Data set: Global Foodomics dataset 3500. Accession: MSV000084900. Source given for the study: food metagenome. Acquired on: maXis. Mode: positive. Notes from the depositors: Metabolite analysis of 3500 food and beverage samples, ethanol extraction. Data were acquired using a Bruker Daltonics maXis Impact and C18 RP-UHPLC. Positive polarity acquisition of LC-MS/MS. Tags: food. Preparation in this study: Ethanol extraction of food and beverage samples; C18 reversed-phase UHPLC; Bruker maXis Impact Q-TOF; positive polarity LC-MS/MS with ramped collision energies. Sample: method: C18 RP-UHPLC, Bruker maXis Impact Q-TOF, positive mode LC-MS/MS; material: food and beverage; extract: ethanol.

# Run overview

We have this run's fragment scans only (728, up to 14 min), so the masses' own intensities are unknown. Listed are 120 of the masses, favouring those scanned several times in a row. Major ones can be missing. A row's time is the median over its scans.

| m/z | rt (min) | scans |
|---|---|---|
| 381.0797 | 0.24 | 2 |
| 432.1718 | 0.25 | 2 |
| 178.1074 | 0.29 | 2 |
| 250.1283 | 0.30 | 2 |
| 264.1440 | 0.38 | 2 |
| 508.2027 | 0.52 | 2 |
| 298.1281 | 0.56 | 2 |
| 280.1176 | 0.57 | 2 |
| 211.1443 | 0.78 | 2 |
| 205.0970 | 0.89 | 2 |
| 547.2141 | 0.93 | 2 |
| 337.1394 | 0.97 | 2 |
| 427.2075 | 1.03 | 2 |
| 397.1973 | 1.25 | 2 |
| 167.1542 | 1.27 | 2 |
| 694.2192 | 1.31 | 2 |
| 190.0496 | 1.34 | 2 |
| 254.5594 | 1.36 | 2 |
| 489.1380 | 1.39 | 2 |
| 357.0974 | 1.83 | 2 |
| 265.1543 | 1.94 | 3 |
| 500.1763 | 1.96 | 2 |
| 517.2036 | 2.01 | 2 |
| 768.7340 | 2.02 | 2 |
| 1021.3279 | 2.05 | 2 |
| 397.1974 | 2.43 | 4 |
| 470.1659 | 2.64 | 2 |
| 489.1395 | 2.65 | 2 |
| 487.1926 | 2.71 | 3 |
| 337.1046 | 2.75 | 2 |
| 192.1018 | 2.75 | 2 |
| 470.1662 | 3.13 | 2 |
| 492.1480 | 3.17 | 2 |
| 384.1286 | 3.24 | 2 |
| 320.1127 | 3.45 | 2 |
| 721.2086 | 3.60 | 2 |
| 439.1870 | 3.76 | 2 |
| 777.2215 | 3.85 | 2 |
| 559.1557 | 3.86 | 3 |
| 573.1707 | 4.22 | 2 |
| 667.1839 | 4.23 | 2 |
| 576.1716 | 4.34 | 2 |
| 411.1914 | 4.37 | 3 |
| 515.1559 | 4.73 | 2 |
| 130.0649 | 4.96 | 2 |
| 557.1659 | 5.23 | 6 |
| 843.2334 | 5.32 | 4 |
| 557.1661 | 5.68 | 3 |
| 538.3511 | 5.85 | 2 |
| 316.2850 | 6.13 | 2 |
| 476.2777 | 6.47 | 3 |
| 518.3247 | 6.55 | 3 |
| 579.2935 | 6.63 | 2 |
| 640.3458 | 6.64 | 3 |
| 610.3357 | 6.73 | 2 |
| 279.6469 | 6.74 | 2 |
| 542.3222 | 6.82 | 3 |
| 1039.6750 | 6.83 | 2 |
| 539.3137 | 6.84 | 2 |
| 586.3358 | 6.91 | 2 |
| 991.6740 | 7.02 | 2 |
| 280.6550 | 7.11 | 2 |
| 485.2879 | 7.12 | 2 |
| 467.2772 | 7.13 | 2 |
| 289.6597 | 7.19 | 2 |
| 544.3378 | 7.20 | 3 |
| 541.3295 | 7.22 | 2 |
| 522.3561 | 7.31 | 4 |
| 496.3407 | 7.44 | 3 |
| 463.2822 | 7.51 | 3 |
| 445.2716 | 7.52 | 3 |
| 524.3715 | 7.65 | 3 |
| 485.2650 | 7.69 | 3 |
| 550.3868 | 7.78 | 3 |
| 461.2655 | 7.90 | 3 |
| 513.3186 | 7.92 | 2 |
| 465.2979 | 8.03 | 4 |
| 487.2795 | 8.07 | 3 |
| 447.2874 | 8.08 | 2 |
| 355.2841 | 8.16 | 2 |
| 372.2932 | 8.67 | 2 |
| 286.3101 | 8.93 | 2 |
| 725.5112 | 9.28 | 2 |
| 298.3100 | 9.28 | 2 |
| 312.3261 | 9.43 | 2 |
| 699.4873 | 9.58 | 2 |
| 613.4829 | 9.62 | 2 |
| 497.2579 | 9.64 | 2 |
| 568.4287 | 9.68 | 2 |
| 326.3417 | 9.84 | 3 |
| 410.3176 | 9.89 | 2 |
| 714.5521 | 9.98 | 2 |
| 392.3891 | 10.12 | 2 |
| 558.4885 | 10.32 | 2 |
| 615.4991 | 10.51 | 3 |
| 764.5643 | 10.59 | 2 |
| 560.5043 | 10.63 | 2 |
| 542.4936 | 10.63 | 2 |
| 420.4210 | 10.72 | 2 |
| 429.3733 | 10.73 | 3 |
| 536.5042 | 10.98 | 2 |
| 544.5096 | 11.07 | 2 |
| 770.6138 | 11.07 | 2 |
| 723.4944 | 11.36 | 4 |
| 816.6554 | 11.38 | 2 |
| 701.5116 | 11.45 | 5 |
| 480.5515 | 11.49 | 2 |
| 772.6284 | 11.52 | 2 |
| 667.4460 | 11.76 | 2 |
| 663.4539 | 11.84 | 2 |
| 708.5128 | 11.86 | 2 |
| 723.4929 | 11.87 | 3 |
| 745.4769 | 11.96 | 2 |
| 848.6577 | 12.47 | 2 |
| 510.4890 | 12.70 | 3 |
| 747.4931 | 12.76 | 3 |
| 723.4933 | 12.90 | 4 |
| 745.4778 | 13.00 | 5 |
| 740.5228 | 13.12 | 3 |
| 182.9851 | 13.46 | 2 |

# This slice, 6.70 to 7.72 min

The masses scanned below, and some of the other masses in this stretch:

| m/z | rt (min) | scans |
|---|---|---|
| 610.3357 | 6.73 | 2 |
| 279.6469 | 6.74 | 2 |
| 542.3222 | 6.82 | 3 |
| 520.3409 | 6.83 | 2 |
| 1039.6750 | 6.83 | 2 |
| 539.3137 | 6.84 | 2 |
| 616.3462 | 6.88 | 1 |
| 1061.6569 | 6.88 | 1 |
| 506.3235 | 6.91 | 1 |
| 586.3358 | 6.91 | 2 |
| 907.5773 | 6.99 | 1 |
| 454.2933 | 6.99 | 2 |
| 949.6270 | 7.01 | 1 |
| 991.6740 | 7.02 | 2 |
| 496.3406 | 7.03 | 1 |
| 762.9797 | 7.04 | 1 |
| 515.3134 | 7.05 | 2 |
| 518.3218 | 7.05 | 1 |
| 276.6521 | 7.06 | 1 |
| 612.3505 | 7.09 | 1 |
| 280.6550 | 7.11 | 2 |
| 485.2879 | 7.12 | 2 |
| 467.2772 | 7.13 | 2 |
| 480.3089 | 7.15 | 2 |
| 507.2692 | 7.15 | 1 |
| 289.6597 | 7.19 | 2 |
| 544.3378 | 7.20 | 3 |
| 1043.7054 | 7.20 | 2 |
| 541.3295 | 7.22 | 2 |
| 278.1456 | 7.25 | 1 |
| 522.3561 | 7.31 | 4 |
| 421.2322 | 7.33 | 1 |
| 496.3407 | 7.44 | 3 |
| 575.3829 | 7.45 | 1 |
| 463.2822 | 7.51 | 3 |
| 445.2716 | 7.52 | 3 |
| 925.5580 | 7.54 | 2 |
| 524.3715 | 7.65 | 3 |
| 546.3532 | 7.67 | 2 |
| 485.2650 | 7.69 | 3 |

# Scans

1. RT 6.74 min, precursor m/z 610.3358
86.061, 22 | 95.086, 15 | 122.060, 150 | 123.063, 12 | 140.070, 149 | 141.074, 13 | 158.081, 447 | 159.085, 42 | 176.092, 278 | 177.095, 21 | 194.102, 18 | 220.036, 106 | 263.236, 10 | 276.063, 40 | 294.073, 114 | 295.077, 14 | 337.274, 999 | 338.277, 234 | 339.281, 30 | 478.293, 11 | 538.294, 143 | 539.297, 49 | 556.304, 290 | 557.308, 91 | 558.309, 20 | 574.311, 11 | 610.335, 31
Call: Best ion formula, uncertain: C28H53NO11P+. Estimated probability 0.66.
Annotated peaks: 122.060 C7H8NO+ | 140.070 C7H10NO2+ | 158.081 C7H12NO3+ | 176.092 C7H14NO4+ | 220.036 C7H11NO5P+ | 276.063 C10H15NO6P+ | 294.073 C10H17NO7P+ | 337.274 C21H37O3+ | 538.294 C28H45NO7P+ | 556.304 C28H47NO8P+ loss of 3 H2O | 610.335 precursor

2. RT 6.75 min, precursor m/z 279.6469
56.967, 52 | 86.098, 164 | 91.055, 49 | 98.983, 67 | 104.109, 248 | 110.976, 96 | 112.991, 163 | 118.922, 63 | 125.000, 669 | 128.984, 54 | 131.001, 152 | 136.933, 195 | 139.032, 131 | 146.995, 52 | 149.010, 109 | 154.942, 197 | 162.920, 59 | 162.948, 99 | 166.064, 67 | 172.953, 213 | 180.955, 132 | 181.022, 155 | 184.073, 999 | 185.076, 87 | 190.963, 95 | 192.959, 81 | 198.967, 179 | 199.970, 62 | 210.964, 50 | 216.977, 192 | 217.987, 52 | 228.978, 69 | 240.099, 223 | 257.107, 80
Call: Likely inorganic or metal-containing ion. A better scan would help confirm this. Estimated probability 0.78.

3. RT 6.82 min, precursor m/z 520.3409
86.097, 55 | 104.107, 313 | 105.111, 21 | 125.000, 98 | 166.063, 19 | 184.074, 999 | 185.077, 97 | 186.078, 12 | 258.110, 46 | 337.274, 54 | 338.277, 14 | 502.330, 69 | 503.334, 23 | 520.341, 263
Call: Fragments are those of a lysophosphatidylcholine. Mass fits LPC 18:2, C26H50NO7P, as [M+H]+.
Annotated peaks: 86.097 C5H12N+ | 104.107 C5H14NO+ | 125.000 C2H6O4P+ | 184.074 C5H15NO4P+ | 258.110 C8H21NO6P+ | 337.274 C21H37O3+ | 502.330 C26H49NO6P+ loss of H2O | 520.341 precursor

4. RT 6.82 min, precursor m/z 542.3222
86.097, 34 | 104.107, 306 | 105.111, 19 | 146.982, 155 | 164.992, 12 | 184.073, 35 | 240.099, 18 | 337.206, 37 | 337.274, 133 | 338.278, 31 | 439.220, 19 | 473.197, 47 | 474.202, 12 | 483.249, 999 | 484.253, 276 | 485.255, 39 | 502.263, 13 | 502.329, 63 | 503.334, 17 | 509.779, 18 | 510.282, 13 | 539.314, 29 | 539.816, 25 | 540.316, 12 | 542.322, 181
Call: Comes out with scan 3, and the two masses fit one molecule, C26H50NO7P, as [M+H]+ there and [M+Na]+ here. The ion is then C26H50NNaO7P+.
Annotated peaks: 104.107 C5H14NO+ | 146.982 C2H5NaO4P+ | 337.274 C21H37O3+ | 483.249 C23H41NaO7P+ loss of C3H9N

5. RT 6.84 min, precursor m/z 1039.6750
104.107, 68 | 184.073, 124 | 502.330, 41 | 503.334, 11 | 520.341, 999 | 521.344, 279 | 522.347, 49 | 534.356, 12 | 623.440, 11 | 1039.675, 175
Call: Elutes with scan 3, and together they fit one molecule, C26H50NO7P, as [M+H]+ there and [2M+H]+ here. That would make the ion C52H101N2O14P2+.

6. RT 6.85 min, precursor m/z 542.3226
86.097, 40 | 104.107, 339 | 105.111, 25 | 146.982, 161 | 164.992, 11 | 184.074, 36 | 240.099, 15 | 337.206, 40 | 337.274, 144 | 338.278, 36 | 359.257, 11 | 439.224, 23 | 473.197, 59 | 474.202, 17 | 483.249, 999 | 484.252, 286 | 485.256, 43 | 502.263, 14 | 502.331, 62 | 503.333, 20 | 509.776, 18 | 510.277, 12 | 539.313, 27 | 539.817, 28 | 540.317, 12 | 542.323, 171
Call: Elutes with scan 3, and together they fit one molecule, C26H50NO7P, as [M+H]+ there and [M+Na]+ here. The ion is then C26H50NNaO7P+.
Annotated peaks: 104.107 C5H14NO+ | 146.982 C2H5NaO4P+ | 337.274 C21H37O3+ | 483.249 C23H41NaO7P+ loss of C3H9N | 502.331 C26H49NO6P+ loss of HNaO

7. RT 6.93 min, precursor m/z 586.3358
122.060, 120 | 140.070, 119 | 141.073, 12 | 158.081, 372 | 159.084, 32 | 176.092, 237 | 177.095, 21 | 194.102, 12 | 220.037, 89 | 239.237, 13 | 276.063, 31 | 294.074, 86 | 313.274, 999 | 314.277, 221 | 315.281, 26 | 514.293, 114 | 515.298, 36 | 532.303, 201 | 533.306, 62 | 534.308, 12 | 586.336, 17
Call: C26H53NO11P+; most likely C26H52NO11P as [M+H]+. No structure assigned. Estimated probability 0.79. Likely class: Glycerophospholipids.
Annotated peaks: 122.060 C7H8NO+ | 140.070 C7H10NO2+ | 158.081 C7H12NO3+ | 176.092 C7H14NO4+ | 220.037 C7H11NO5P+ | 294.074 C10H17NO7P+ | 313.274 C19H37O3+ | 514.293 C26H45NO7P+ | 532.303 C26H47NO8P+ loss of 3 H2O | 586.336 precursor

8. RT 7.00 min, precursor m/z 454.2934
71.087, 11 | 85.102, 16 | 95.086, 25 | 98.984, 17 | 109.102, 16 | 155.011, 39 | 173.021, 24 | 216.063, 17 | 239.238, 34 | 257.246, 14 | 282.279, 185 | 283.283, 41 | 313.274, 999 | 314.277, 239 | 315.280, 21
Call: [M+H]+ of LPE 16:0, C21H44NO7P (rule-based lipid annotation).
Annotated peaks: 282.279 C18H36NO+ | 313.274 C19H37O3+

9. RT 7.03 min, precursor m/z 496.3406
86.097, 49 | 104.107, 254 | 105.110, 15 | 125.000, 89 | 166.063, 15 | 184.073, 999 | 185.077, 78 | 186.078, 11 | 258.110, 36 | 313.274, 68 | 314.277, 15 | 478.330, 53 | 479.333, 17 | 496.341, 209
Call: [M+H]+ of LPC 16:0, C24H50NO7P (rule-based lipid annotation). The spectrum gives chain length, not branching or attachment site.
Annotated peaks: 86.097 C5H12N+ | 104.107 C5H14NO+ | 125.000 C2H6O4P+ | 184.073 C5H15NO4P+ | 313.274 C19H37O3+ | 478.330 C24H49NO6P+ loss of H2O | 496.341 precursor

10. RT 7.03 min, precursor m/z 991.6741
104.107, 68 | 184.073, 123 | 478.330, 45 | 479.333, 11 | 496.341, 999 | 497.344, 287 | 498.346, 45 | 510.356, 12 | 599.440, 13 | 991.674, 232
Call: Appears at about the same time as scan 9, and together they fit one molecule, C24H50NO7P, as [M+H]+ there and [2M+H]+ here. That would make the ion C48H101N2O14P2+.
Annotated peaks: 104.107 C5H14NO+ | 184.073 C5H15NO4P+ | 991.674 precursor

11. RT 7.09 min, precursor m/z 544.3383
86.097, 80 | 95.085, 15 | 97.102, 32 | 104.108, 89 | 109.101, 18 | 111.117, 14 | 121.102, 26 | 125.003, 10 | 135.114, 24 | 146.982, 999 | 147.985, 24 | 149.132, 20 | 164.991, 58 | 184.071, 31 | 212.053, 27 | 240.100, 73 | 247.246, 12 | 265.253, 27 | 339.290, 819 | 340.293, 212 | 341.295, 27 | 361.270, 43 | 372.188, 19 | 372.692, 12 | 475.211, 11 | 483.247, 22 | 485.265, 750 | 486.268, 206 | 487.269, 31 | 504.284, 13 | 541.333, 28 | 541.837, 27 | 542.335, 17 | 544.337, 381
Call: C26H52NNaO7P+; most likely C26H52NO7P as [M+Na]+. No structure assigned. Estimated probability 0.96. Likely class: Glycerophospholipids.
Annotated peaks: 86.097 C5H12N+ | 146.982 C2H5NaO4P+ | 164.991 C2H7NaO5P+ | 339.290 C21H39O3+ | 361.270 C21H38NaO3+ | 485.265 C23H43NaO7P+ loss of C3H9N

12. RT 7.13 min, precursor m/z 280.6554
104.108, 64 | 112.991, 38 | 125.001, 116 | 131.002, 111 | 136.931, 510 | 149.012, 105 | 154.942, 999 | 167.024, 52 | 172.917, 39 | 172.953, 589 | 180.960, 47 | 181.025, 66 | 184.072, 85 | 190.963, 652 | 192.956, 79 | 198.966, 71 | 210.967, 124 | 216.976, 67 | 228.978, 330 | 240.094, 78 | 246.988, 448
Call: Likely inorganic or metal-containing ion. A better scan would help confirm this. Estimated probability 0.78.

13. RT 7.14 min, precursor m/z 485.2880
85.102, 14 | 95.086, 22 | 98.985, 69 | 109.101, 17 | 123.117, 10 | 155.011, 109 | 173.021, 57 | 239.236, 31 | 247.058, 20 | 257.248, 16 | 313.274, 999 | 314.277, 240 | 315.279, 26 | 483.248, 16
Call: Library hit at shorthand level: LPG 16:0 | C22H45O9P | [M+H]+. Compound class: lysophosphatidylglycerol.
Annotated peaks: 109.101 C8H13+ | 155.011 C3H8O5P+ | 173.021 C3H10O6P+ | 239.236 C16H31O+ | 247.058 C6H16O8P+ | 257.248 C16H33O2+ | 313.274 C19H37O3+

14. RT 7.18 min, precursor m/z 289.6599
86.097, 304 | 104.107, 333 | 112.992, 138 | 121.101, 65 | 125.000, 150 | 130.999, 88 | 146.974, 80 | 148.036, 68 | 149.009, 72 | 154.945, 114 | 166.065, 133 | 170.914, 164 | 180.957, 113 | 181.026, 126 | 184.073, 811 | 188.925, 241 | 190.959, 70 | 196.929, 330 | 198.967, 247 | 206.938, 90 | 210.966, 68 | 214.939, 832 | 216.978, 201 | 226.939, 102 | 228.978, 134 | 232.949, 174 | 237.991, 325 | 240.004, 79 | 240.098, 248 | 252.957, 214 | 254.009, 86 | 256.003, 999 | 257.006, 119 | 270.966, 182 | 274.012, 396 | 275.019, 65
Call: Low-mass fragments fit 86.097 C5H12N+. No confident formula. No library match.

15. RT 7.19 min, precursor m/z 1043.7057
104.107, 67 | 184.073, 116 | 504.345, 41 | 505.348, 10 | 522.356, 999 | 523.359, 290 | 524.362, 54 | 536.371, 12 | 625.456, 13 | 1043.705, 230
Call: Comes out with scan 11, and together they fit one molecule, C26H52NO7P, as [M+Na]+ there and [2M+H]+ here. The ion is then C52H105N2O14P2+.

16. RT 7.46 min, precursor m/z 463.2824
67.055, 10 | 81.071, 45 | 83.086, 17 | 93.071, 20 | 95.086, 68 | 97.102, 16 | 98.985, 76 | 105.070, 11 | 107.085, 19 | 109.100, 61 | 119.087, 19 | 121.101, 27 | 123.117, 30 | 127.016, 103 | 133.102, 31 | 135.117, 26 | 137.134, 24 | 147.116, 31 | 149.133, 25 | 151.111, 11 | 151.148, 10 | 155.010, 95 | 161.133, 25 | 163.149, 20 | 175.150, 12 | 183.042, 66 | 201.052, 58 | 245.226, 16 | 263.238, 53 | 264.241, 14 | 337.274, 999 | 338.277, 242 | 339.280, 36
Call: [M+H]+ of C23H43O7P; a weak lead is CCCCCC=CCC=CCCCCCCCC(=O)OCC(O)COP(=O)(O)OCC or something close to it. Estimated probability 0.53.
Annotated peaks: 95.086 C7H11+ | 98.985 H4O4P+ | 109.100 C8H13+ | 127.016 C2H8O4P+ | 155.010 C3H8O5P+ | 183.042 C5H12O5P+ | 201.052 C5H14O6P+ | 263.238 C18H31O+ | 337.274 C21H37O3+
Possible structures for C23H43O7P [M+H]+ (probability): CCCCCC=CCC=CCCCCCCCC(=O)OCC(O)COP(=O)(O)OCC, p=0.41 | CCCCCC=CCC=CCCCCCCCC(=O)OC(CO)COP(=O)(O)OCC (in silico), p=0.05 | something else, p=0.54

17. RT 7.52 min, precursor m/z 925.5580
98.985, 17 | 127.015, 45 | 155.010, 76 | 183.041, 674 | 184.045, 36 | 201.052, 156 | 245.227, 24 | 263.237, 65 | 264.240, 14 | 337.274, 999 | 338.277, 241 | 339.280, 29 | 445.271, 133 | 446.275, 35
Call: Appears at about the same time as scan 16, and together they fit one molecule, C23H43O7P, as [M+H]+ there and [2M+H]+ here. The ion is then C46H87O14P2+.
Annotated peaks: 127.015 C2H8O4P+ | 155.010 C3H8O5P+ | 183.041 C5H12O5P+ | 201.052 C5H14O6P+ | 263.237 C18H31O+ | 337.274 C21H37O3+

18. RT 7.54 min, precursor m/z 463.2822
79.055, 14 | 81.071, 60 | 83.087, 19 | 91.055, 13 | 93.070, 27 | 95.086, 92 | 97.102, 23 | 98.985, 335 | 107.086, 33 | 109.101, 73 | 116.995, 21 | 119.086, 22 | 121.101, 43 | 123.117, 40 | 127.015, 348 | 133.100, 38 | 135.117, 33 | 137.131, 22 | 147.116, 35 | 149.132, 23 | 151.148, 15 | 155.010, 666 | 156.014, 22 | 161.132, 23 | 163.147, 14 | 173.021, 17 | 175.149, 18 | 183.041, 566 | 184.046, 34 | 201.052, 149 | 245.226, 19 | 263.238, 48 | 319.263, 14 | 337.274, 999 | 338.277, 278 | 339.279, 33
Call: [M+H]+ of C23H43O7P; a weak lead is CCCCCC=CCC=CCCCCCCCC(=O)OCC(O)COP(=O)(O)OCC or something close to it. Estimated probability 0.52. Likely class: Glycerophospholipids.
Annotated peaks: 81.071 C6H9+ | 95.086 C7H11+ | 98.985 H4O4P+ | 109.101 C8H13+ | 121.101 C9H13+ | 123.117 C9H15+ | 127.015 C2H8O4P+ | 155.010 C3H8O5P+ | 183.041 C5H12O5P+ | 201.052 C5H14O6P+ | 263.238 C18H31O+ | 337.274 C21H37O3+
Possible structures for C23H43O7P [M+H]+ (probability): CCCCCC=CCC=CCCCCCCCC(=O)OCC(O)COP(=O)(O)OCC, p=0.41 | CCCCCC=CCC=CCCCCCCCC(=O)OC(CO)COP(=O)(O)OCC (in silico), p=0.05 | something else, p=0.54

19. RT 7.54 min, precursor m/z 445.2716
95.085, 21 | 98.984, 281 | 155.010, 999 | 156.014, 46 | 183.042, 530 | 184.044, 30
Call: Appears at about the same time as scan 16, and together they fit one molecule, C23H43O7P, as [M+H]+ there and [M+H-H2O]+ here. The ion is then C23H42O6P+.
Annotated peaks: 98.984 H4O4P+ | 155.010 C3H8O5P+ | 183.042 C5H12O5P+

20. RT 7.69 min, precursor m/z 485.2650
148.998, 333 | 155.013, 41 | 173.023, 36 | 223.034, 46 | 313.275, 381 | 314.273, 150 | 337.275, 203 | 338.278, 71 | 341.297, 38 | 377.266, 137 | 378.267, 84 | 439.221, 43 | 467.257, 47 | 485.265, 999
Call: Best ion formula, uncertain: C23H43NaO7P+. Estimated probability 0.60.
Annotated peaks: 148.998 C2H7NaO4P+ | 223.034 C5H13NaO6P+ | 313.275 C19H37O3+ | 337.275 C21H37O3+ | 377.266 C21H38NaO4+ | 439.221 C21H37NaO6P+ loss of C2H6O | 485.265 precursor
Possible structures for C23H43O7P [M+Na]+ (probability): CCCCCC=CCC=CCCCCCCCC(=O)OCC(O)COP(=O)(O)OCC, p=0.21 | CCCCCC=CCC=CCCCCCCCC(=O)OCC(O)COP(=O)(OC)OC (in silico), p=0.04 | something else, p=0.75

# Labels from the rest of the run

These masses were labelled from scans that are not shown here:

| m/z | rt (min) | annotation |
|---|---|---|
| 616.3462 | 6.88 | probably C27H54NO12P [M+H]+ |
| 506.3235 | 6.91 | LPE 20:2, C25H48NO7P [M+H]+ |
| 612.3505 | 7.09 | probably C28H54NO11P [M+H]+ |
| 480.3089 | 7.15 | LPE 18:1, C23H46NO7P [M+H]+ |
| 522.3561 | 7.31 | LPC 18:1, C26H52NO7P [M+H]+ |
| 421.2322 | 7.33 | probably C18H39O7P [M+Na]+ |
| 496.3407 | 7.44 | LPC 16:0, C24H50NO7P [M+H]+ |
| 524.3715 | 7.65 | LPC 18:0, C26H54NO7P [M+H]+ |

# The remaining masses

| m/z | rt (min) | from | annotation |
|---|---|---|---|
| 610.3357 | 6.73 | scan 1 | tentatively C28H53NO11P+ |
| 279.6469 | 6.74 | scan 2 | probably an inorganic or metal-containing ion |
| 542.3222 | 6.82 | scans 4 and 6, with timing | probably [M+Na]+ of the molecule that gives 520.3409 (LPC 18:2) |
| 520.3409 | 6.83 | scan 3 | LPC 18:2, C26H50NO7P [M+H]+ |
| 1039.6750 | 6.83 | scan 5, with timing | probably [2M+H]+ of the molecule that gives 520.3409 (LPC 18:2) |
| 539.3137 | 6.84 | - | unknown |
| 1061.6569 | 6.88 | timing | probably [2M+Na]+ of the molecule that gives 520.3409 (LPC 18:2) |
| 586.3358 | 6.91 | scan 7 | probably C26H52NO11P [M+H]+ |
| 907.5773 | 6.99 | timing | probably [2M+H]+ of the molecule that gives 454.2933 (LPE 16:0) |
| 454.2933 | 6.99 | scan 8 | LPE 16:0, C21H44NO7P [M+H]+ |
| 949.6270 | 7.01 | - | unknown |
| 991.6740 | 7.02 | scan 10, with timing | probably [2M+H]+ of the molecule that gives 496.3406 (LPC 16:0) |
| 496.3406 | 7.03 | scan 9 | LPC 16:0, C24H50NO7P [M+H]+ |
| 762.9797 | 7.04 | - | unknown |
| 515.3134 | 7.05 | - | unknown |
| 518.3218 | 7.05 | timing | probably [M+Na]+ of the molecule that gives 496.3406 (LPC 16:0) |
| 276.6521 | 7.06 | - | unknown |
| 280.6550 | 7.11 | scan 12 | probably an inorganic or metal-containing ion |
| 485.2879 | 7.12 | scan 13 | putatively LPG 16:0, C22H45O9P [M+H]+ |
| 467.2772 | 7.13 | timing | probably [M+H-H2O]+ of the molecule that gives 485.2879 (putatively LPG 16:0) |
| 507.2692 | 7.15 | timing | probably [M+Na]+ of the molecule that gives 485.2879 (putatively LPG 16:0) |
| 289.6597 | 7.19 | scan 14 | unknown |
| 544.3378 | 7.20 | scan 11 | probably C26H52NO7P [M+Na]+ |
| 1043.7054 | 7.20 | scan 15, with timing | probably [2M+H]+ of the molecule that gives 544.3378 (C26H52NO7P) |
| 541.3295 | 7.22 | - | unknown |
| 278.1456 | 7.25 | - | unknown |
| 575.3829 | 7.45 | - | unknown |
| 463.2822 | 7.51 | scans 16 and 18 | tentatively CCCCCC=CCC=CCCCCCCCC(=O)OCC(O)COP(=O)(O)OCC or an isomer, C23H43O7P [M+H]+ |
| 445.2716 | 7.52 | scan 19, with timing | probably [M+H-H2O]+ of the molecule that gives 463.2822 (tentatively CCCCCC=CCC=CCCCCCCCC(=O)OCC(O)COP(=O)(O)OCC or an isomer) |
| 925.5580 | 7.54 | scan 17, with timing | probably [2M+H]+ of the molecule that gives 463.2822 (tentatively CCCCCC=CCC=CCCCCCCCC(=O)OCC(O)COP(=O)(O)OCC or an isomer) |
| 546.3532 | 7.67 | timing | probably [M+Na]+ of the molecule that gives 524.3715 (LPC 18:0) |
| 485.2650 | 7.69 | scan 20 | tentatively C23H43NaO7P+ |

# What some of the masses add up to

- At 6.83 min, 4 masses probably come from one molecule, LPC 18:2 (C26H50NO7P): 520.3409 [M+H]+, 542.3222 [M+Na]+, 1039.6750 [2M+H]+ and 1061.6569 [2M+Na]+.
- At 6.99 min, 2 masses probably come from one molecule, LPE 16:0 (C21H44NO7P): 454.2933 [M+H]+ and 907.5773 [2M+H]+.
- At 7.03 min, 3 masses probably come from one molecule, LPC 16:0 (C24H50NO7P): 496.3406 [M+H]+, 518.3218 [M+Na]+ and 991.6740 [2M+H]+.
- At 7.12 min, 3 masses probably come from one molecule, putatively LPG 16:0 (C22H45O9P): 485.2879 [M+H]+, 507.2692 [M+Na]+ and 467.2772 [M+H-H2O]+.
- At 7.20 min, 2 masses probably come from one molecule, C26H52NO7P: 544.3378 [M+Na]+ and 1043.7054 [2M+H]+.
- At 7.51 min, 3 masses probably come from one molecule, tentatively CCCCCC=CCC=CCCCCCCCC(=O)OCC(O)COP(=O)(O)OCC or an isomer (C23H43O7P): 463.2822 [M+H]+, 445.2716 [M+H-H2O]+ and 925.5580 [2M+H]+.
- At 7.65 min, 2 masses probably come from one molecule, LPC 18:0 (C26H54NO7P): 524.3715 [M+H]+ and 546.3532 [M+Na]+.